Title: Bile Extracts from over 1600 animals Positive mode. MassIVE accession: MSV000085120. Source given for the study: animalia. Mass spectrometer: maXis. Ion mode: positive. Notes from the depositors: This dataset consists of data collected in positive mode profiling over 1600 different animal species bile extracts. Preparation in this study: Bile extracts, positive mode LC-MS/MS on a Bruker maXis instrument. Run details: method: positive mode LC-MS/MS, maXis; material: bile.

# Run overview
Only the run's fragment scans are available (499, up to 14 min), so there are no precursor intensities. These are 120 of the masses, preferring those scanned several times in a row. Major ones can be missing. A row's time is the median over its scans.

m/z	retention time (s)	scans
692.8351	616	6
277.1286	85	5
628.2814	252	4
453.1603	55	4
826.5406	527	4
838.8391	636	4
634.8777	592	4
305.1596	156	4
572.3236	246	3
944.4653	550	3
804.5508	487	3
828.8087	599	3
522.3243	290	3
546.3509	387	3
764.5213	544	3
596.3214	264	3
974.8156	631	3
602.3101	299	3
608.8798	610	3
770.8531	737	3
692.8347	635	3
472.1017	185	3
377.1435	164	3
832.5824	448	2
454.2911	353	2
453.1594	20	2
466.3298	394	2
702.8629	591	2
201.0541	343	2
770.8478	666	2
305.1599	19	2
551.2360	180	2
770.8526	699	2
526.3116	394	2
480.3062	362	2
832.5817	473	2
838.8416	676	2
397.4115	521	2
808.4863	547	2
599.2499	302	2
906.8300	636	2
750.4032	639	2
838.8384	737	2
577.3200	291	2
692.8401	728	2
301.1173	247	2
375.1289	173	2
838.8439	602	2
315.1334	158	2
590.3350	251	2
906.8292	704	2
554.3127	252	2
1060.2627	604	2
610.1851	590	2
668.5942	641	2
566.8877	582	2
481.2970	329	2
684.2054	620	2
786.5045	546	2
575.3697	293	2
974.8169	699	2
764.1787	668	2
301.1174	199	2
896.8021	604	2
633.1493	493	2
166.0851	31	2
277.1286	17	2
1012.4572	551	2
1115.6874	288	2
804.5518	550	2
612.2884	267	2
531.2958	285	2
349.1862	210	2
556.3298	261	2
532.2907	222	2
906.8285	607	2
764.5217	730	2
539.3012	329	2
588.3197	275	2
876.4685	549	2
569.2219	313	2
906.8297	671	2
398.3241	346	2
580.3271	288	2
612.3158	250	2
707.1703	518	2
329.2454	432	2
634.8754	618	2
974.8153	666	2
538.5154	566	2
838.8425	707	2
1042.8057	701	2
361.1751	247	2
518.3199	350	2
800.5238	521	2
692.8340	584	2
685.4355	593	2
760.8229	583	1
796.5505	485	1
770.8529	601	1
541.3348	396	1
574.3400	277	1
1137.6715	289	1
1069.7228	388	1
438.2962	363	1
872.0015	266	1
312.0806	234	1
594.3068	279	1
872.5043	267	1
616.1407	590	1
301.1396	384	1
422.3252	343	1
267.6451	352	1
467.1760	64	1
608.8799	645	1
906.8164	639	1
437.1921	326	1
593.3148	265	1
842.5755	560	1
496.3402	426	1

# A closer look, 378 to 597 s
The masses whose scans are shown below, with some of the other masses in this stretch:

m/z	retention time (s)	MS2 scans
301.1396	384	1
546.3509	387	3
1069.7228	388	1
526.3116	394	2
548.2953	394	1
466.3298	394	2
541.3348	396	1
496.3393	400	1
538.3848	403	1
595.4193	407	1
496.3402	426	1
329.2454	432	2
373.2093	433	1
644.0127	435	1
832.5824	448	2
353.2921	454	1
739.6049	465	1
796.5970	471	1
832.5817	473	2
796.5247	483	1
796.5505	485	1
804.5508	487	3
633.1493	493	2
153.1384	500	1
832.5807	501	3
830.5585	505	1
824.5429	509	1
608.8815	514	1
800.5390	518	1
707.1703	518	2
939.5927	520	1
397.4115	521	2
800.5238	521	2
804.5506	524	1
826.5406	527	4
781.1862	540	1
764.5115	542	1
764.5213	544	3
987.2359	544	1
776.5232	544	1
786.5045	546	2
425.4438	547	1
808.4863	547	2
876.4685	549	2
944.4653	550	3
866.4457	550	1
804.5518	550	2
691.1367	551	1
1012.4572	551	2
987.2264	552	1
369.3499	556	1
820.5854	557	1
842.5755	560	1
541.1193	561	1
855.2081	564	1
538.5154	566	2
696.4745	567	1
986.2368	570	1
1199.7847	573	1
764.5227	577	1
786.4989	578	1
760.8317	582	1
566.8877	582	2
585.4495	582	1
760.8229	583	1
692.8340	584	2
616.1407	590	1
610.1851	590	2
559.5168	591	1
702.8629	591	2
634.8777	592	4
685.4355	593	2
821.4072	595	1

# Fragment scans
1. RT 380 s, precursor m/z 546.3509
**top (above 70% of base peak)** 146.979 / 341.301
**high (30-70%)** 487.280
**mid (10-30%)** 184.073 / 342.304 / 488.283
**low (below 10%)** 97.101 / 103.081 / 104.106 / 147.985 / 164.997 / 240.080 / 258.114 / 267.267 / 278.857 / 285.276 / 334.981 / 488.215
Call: Probably LPC 18:0, C26H54NO7P, as [M+Na]+.
Fragment ions:
  m/z 487.280 C23H45NaO7P+ (loss of C3H9N)
  m/z 341.301 C21H41O3+
  m/z 285.276 C18H37O2+
  m/z 267.267 C18H35O+
  m/z 104.106 C5H14NO+
  m/z 97.101 C7H13+

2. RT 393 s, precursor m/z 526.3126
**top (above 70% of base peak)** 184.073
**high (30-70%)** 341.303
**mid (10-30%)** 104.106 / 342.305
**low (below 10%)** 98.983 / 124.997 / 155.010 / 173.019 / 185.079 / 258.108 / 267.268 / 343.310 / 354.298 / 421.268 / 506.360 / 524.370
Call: A weak lead: LPS 18:0, C24H48NO9P, [M+H]+.
Fragment ions:
  m/z 354.298 C21H40NO3+
  m/z 341.303 C21H41O3+
  m/z 184.073 C5H15NO4P+
  m/z 173.019 C3H10O6P+
  m/z 155.010 C3H8O5P+
  m/z 104.106 C5H14NO+
  m/z 98.983 H4O4P+

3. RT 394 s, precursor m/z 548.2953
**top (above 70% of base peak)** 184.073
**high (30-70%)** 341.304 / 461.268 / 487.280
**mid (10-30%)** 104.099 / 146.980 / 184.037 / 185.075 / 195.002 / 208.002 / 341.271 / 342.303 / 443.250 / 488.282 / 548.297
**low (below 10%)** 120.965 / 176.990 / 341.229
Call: Elutes with scan 2, and the two masses fit one molecule, C24H48NO9P, as [M+H]+ there and [M+Na]+ here. The ion is then C24H48NNaO9P+.
Fragment ions:
  m/z 548.297 C24H48NNaO9P+ precursor
  m/z 487.280 C23H45NaO7P+ (loss of CH3NO2)
  m/z 443.250 C21H41NaO6P+
  m/z 341.304 C21H41O3+
  m/z 195.002 C3H9NaO6P+

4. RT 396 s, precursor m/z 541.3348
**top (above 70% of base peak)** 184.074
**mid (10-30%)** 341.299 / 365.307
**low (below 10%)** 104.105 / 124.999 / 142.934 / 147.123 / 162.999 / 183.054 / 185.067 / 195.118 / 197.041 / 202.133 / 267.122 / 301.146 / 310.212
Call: Ion formula probably C25H51NO9P+. What was isolated is the M+1 isotope of that ion.

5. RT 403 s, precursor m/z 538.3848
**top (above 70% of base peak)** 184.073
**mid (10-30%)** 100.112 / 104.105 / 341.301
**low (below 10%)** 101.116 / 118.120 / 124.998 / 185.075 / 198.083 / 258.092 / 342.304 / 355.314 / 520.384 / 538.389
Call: Probably LPC 19:0, C27H56NO7P, as [M+H]+.
Fragment ions:
  m/z 538.389 C27H57NO7P+ precursor
  m/z 341.301 C21H41O3+
  m/z 184.073 C5H15NO4P+
  m/z 100.112 C6H14N+

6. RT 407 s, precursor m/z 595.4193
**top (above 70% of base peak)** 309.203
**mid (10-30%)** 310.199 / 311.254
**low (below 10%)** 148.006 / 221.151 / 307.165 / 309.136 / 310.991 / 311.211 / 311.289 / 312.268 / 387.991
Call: Ion formula probably C32H60NaO8+.
Fragment ions:
  m/z 311.254 C17H36NaO3+

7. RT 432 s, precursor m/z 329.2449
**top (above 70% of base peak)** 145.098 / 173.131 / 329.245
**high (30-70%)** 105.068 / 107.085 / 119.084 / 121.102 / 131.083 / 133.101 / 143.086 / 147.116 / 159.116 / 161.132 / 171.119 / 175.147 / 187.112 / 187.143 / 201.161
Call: Ion formula C22H33O2+; adduct and structure open.
Fragment ions:
  m/z 329.245 C22H33O2+ precursor
  m/z 187.112 C13H15O+
  m/z 175.147 C13H19+
  m/z 173.131 C13H17+
  m/z 161.132 C12H17+
  m/z 159.116 C12H15+
  m/z 147.116 C11H15+
  m/z 143.086 C11H11+
  m/z 133.101 C10H13+
  m/z 121.102 C9H13+
  m/z 119.084 C9H11+
  m/z 107.085 C8H11+

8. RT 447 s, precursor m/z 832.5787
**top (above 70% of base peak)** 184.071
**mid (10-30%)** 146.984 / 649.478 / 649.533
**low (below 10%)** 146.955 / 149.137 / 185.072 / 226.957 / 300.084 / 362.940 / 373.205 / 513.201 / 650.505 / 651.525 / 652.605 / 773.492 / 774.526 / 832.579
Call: Ion formula C48H83NO8P+; adduct and structure open. A better scan would help confirm this.
Fragment ions:
  m/z 832.579 C48H83NO8P+ precursor
  m/z 652.605 C44H78NO2+
  m/z 146.984 C4H4O4P+

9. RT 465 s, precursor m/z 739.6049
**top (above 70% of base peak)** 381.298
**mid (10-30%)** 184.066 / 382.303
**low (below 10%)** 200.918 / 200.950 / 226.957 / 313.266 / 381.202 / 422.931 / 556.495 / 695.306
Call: Ion formula C42H84NaO8+; adduct and structure open. A better scan would help confirm this.

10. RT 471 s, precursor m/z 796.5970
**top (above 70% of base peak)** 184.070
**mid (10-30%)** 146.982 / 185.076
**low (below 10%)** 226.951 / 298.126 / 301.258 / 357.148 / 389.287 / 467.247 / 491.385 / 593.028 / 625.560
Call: Ion formula probably C46H85NO7P+. What was isolated is the M+2 isotope of that ion.

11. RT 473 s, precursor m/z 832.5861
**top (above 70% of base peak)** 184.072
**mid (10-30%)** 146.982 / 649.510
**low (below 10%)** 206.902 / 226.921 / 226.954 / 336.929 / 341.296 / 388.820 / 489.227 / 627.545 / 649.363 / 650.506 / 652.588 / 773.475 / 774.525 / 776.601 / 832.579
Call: Ion formula probably C48H83NO8P+. Likely class: Glycerophospholipids.
Fragment ions:
  m/z 832.579 C48H83NO8P+ precursor
  m/z 184.072 C5H15NO4P+

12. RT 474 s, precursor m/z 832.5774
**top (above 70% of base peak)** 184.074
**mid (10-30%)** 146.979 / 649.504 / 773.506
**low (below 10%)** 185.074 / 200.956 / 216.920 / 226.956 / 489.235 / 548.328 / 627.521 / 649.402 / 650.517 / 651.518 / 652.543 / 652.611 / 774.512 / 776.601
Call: Likely formula C48H82NO8P ([M+H]+, ion C48H83NO8P+). Likely class: Glycerophospholipids.
Fragment ions:
  m/z 773.506 C45H74O8P+ (loss of C3H9N)

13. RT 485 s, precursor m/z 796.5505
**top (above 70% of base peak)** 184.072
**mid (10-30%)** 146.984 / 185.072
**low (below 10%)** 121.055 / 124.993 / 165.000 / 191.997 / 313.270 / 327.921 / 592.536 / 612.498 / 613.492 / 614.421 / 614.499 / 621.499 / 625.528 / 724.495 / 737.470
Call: Likely formula C44H78NO9P ([M+H]+, ion C44H79NO9P+). A better scan would help confirm this.
Fragment ions:
  m/z 737.470 C41H70O9P+ (loss of C3H9N)
  m/z 184.072 C5H15NO4P+
  m/z 146.984 C4H4O4P+

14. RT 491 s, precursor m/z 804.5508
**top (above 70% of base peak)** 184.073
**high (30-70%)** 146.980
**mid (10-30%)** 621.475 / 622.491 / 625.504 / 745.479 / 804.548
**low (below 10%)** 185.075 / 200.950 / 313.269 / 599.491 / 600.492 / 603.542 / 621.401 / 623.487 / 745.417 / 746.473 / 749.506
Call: A weak lead: PC 38:7, C46H78NO8P, [M+H]+.
Fragment ions:
  m/z 804.548 C46H79NO8P+ precursor
  m/z 749.506 C43H74O8P+ (loss of C3H5N)
  m/z 746.473 C42H69NO8P+ (loss of C4H10)
  m/z 745.479 C43H70O8P+ (loss of C3H9N)
  m/z 622.491 C37H69NO4P+
  m/z 184.073 C5H15NO4P+

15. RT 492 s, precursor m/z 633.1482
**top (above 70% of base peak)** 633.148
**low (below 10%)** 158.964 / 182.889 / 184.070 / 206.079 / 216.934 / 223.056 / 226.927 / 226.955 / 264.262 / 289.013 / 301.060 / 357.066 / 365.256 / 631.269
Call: Likely siloxane background ion. A better scan would help confirm this.

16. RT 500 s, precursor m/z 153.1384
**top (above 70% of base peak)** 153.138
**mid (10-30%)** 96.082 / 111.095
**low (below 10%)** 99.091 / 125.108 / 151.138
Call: Ion formula C9H17N2+; adduct and structure open.

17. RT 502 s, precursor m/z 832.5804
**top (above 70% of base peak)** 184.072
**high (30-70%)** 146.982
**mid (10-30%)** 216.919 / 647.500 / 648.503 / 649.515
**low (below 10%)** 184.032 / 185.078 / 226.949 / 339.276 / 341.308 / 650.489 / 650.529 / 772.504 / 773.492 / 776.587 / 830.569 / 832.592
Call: Likely formula C48H82NO8P ([M+H]+, ion C48H83NO8P+). Likely class: Glycerophospholipids. A better scan would help confirm this.
Fragment ions:
  m/z 832.592 C48H83NO8P+ precursor
  m/z 776.587 C46H83NO6P+ (loss of C2O2)
  m/z 184.072 C5H15NO4P+

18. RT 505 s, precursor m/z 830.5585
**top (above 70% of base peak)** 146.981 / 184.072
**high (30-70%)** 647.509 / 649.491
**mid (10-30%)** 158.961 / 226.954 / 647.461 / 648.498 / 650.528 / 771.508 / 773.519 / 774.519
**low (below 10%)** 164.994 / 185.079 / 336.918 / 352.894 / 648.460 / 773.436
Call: Ion formula C46H82NNaO8P+; adduct and structure open. Likely class: Glycerophospholipids. A better scan would help confirm this.
Fragment ions:
  m/z 146.981 C2H5NaO4P+

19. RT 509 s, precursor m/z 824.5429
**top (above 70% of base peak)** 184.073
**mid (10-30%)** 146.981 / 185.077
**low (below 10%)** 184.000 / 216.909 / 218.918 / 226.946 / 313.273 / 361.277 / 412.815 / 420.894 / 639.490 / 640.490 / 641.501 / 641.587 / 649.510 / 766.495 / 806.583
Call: Ion formula probably C45H79NO10P+. Likely class: Glycerophospholipids.
Fragment ions:
  m/z 184.073 C5H15NO4P+

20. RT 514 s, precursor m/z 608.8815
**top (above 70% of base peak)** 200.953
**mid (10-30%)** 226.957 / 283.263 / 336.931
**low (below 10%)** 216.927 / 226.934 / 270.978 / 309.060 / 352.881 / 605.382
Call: Likely inorganic or metal-containing ion.

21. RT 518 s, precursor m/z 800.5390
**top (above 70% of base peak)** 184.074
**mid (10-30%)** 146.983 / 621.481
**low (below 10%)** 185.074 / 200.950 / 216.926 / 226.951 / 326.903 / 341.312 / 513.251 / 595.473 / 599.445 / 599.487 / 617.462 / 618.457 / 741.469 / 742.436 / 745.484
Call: Ion formula probably C43H79NO10P+.
Fragment ions:
  m/z 741.469 C40H70O10P+ (loss of C3H9N)
  m/z 146.983 C4H4O4P+

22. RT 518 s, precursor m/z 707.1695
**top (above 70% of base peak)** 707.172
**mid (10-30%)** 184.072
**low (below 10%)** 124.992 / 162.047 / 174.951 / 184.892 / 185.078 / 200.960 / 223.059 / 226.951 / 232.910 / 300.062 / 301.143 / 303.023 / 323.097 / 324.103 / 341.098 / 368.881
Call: Likely siloxane background ion. A better scan would help confirm this.

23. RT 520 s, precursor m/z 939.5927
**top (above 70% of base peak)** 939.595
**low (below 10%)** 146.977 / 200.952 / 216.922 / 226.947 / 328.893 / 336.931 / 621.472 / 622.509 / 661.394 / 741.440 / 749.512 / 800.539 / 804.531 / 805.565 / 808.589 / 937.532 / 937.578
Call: Ion formula probably C51H88O13P+. A better scan would help confirm this.

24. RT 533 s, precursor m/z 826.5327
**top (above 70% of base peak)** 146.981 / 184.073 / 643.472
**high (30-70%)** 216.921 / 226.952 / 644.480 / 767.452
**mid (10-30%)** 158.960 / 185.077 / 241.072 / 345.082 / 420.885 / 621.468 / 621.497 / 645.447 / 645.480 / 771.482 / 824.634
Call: Ion formula probably C46H78NNaO8P+. Likely class: Glycerophospholipids.
Fragment ions:
  m/z 146.981 C2H5NaO4P+

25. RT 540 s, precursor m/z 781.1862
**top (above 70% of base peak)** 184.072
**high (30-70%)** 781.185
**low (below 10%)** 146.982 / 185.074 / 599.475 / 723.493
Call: Likely siloxane background ion. A better scan would help confirm this.

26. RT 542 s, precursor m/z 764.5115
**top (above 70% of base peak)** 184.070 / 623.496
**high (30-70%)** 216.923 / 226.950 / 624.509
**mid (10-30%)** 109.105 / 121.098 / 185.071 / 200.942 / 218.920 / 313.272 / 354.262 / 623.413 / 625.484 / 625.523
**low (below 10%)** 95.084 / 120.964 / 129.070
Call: Losses from the precursor: C2H8NO4P to 623.496.

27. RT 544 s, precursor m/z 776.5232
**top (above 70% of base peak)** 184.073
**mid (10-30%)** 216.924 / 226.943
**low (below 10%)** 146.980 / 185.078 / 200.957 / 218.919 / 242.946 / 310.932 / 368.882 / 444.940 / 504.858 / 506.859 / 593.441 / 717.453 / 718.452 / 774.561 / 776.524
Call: Probably PC 36:7, C44H74NO8P, as [M+H]+.
Fragment ions:
  m/z 776.524 C44H75NO8P+ precursor
  m/z 717.453 C41H66O8P+ (loss of C3H9N)
  m/z 184.073 C5H15NO4P+

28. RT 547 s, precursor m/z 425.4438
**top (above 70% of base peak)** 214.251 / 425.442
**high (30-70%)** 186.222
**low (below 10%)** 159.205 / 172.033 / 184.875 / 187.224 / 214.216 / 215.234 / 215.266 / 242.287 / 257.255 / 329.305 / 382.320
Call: [M+H]+ of C27H56N2O; a weak lead is 1-dodecyl-3-tetradecylurea, CCCCCCCCCCCCCCNC(=O)NCCCCCCCCCCCC or something close to it. A better scan would help confirm this.
Fragment ions:
  m/z 425.442 C27H57N2O+ precursor
  m/z 214.251 C14H32N+
  m/z 214.216 C13H28NO+
  m/z 186.222 C12H28N+

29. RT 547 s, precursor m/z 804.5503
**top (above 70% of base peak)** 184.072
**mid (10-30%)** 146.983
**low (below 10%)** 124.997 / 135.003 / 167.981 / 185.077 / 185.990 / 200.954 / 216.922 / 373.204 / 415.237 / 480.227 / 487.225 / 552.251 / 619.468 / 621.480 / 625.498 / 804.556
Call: Likely formula C46H78NO8P ([M+H]+, ion C46H79NO8P+). Likely class: Glycerophospholipids.
Fragment ions:
  m/z 804.556 C46H79NO8P+ precursor
  m/z 184.072 C5H15NO4P+
  m/z 146.983 C4H4O4P+

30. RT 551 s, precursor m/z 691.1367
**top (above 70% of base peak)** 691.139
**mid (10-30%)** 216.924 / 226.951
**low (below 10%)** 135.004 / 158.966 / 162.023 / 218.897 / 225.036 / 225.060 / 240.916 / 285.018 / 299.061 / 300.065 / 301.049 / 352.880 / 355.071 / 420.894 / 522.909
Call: Likely inorganic or metal-containing ion. A better scan would help confirm this.

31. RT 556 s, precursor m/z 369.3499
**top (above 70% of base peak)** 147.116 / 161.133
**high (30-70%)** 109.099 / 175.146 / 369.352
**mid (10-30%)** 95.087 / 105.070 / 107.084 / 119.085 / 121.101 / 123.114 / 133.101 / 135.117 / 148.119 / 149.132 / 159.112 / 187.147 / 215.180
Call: Likely formula C27H48O2 ([M+H-2H2O]+, ion C27H45+). Likely class: Steroids and steroid derivatives.
Fragment ions:
  m/z 369.352 C27H45+ precursor
  m/z 215.180 C16H23+
  m/z 187.147 C14H19+
  m/z 175.146 C13H19+
  m/z 161.133 C12H17+
  m/z 149.132 C11H17+
  m/z 147.116 C11H15+
  m/z 135.117 C10H15+
  m/z 133.101 C10H13+
  m/z 121.101 C9H13+
  m/z 119.085 C9H11+
  m/z 107.084 C8H11+
  m/z 105.070 C8H9+
  m/z 95.087 C7H11+
Candidates for C27H48O2 [M+H-2H2O]+, with the chance of each:
  5-beta-cholestan-3-beta,6-beta-diol, CC(C)CCCC(C)C1CCC2C3CC(O)C4CC(O)CCC4(C)C3CCC12C, p=13%
  CC(C)CCCC(C)C1CCC2C3CCC4CC(O)CC(O)C4(C)C3CCC12C, p=6%
  5beta-cholestane-3alpha,7alpha-diol, CC(C)CCCC(C)C1CCC2C3C(O)CC4CC(O)CCC4(C)C3CCC12C, p=5%
  5alpha-Hydroxycholesterol, CC(C)CCCC(C)C1CCC2C3CCC4(O)CC(O)CCC4(C)C3CCC12C, p=5%
  none of these, p=71%

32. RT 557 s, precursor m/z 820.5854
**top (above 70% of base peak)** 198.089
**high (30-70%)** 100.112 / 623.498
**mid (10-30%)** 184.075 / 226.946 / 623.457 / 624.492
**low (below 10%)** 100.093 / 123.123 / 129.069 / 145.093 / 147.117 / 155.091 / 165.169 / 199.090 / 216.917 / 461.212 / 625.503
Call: Ion formula probably C47H83NO8P+. A better scan would help confirm this.
Fragment ions:
  m/z 184.075 C12H10NO+
  m/z 147.117 C11H15+
  m/z 129.069 C10H9+
  m/z 100.112 C6H14N+

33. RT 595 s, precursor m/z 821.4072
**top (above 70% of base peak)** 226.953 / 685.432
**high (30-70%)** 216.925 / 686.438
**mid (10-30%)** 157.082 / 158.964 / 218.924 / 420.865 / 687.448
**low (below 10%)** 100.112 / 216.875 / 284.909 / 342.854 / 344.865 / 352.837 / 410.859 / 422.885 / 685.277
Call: Small ions: 100.112 C6H14N+.

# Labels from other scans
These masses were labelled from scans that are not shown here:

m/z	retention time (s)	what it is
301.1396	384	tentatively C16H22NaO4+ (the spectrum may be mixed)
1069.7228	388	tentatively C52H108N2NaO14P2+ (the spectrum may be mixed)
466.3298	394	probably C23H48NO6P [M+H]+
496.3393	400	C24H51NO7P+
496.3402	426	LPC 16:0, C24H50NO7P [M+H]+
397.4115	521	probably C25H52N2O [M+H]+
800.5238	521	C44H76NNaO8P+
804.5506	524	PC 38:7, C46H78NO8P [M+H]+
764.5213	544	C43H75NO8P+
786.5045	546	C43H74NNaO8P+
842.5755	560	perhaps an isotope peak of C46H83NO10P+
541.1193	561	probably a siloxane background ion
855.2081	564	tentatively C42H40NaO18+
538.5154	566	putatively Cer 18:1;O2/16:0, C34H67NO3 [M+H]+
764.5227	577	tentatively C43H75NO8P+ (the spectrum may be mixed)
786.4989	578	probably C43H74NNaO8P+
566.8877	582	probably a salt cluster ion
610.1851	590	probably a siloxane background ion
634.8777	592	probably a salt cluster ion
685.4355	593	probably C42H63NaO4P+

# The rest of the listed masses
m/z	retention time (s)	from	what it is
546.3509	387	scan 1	likely LPC 18:0, C26H54NO7P [M+Na]+
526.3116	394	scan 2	tentatively LPS 18:0, C24H48NO9P [M+H]+
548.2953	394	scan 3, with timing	probably [M+Na]+ of the molecule that gives 526.3116 (tentatively LPS 18:0)
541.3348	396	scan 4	perhaps an isotope peak of C25H51NO9P+
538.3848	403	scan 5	likely LPC 19:0, C27H56NO7P [M+H]+
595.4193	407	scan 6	tentatively C32H60NaO8+
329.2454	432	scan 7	C22H33O2+
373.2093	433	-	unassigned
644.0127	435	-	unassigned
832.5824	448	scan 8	probably C48H83NO8P+
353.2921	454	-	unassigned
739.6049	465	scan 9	probably C42H84NaO8+
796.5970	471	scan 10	perhaps an isotope peak of C46H85NO7P+
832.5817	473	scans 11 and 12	probably C48H82NO8P [M+H]+
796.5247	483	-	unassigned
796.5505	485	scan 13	probably C44H78NO9P [M+H]+
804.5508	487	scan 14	tentatively PC 38:7, C46H78NO8P [M+H]+
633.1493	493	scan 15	probably a siloxane background ion
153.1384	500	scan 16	probably C9H17N2+
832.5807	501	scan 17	probably C48H82NO8P [M+H]+
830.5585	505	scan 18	probably C46H82NNaO8P+
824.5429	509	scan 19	tentatively C45H79NO10P+
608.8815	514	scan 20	probably an inorganic or metal-containing ion
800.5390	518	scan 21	tentatively C43H79NO10P+
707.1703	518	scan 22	probably a siloxane background ion
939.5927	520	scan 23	tentatively C51H88O13P+
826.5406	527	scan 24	tentatively C46H78NNaO8P+
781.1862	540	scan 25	probably a siloxane background ion
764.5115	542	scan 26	unassigned
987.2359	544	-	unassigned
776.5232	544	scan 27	likely PC 36:7, C44H74NO8P [M+H]+
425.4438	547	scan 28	tentatively 1-dodecyl-3-tetradecylurea or an isomer, C27H56N2O [M+H]+, usually a lab contaminant
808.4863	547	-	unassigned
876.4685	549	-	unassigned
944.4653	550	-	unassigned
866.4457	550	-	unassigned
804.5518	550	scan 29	probably C46H78NO8P [M+H]+
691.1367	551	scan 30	probably an inorganic or metal-containing ion
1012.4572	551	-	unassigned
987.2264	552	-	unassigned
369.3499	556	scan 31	probably C27H48O2 [M+H-2H2O]+
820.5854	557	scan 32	tentatively C47H83NO8P+
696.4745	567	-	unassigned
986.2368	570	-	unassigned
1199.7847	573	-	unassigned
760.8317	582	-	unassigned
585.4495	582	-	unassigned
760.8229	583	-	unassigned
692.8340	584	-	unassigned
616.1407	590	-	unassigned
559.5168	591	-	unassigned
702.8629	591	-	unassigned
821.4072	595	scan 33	unassigned

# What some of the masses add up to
- At 394 s, 2 masses probably come from one molecule, tentatively LPS 18:0 (C24H48NO9P): 526.3116 [M+H]+ and 548.2953 [M+Na]+.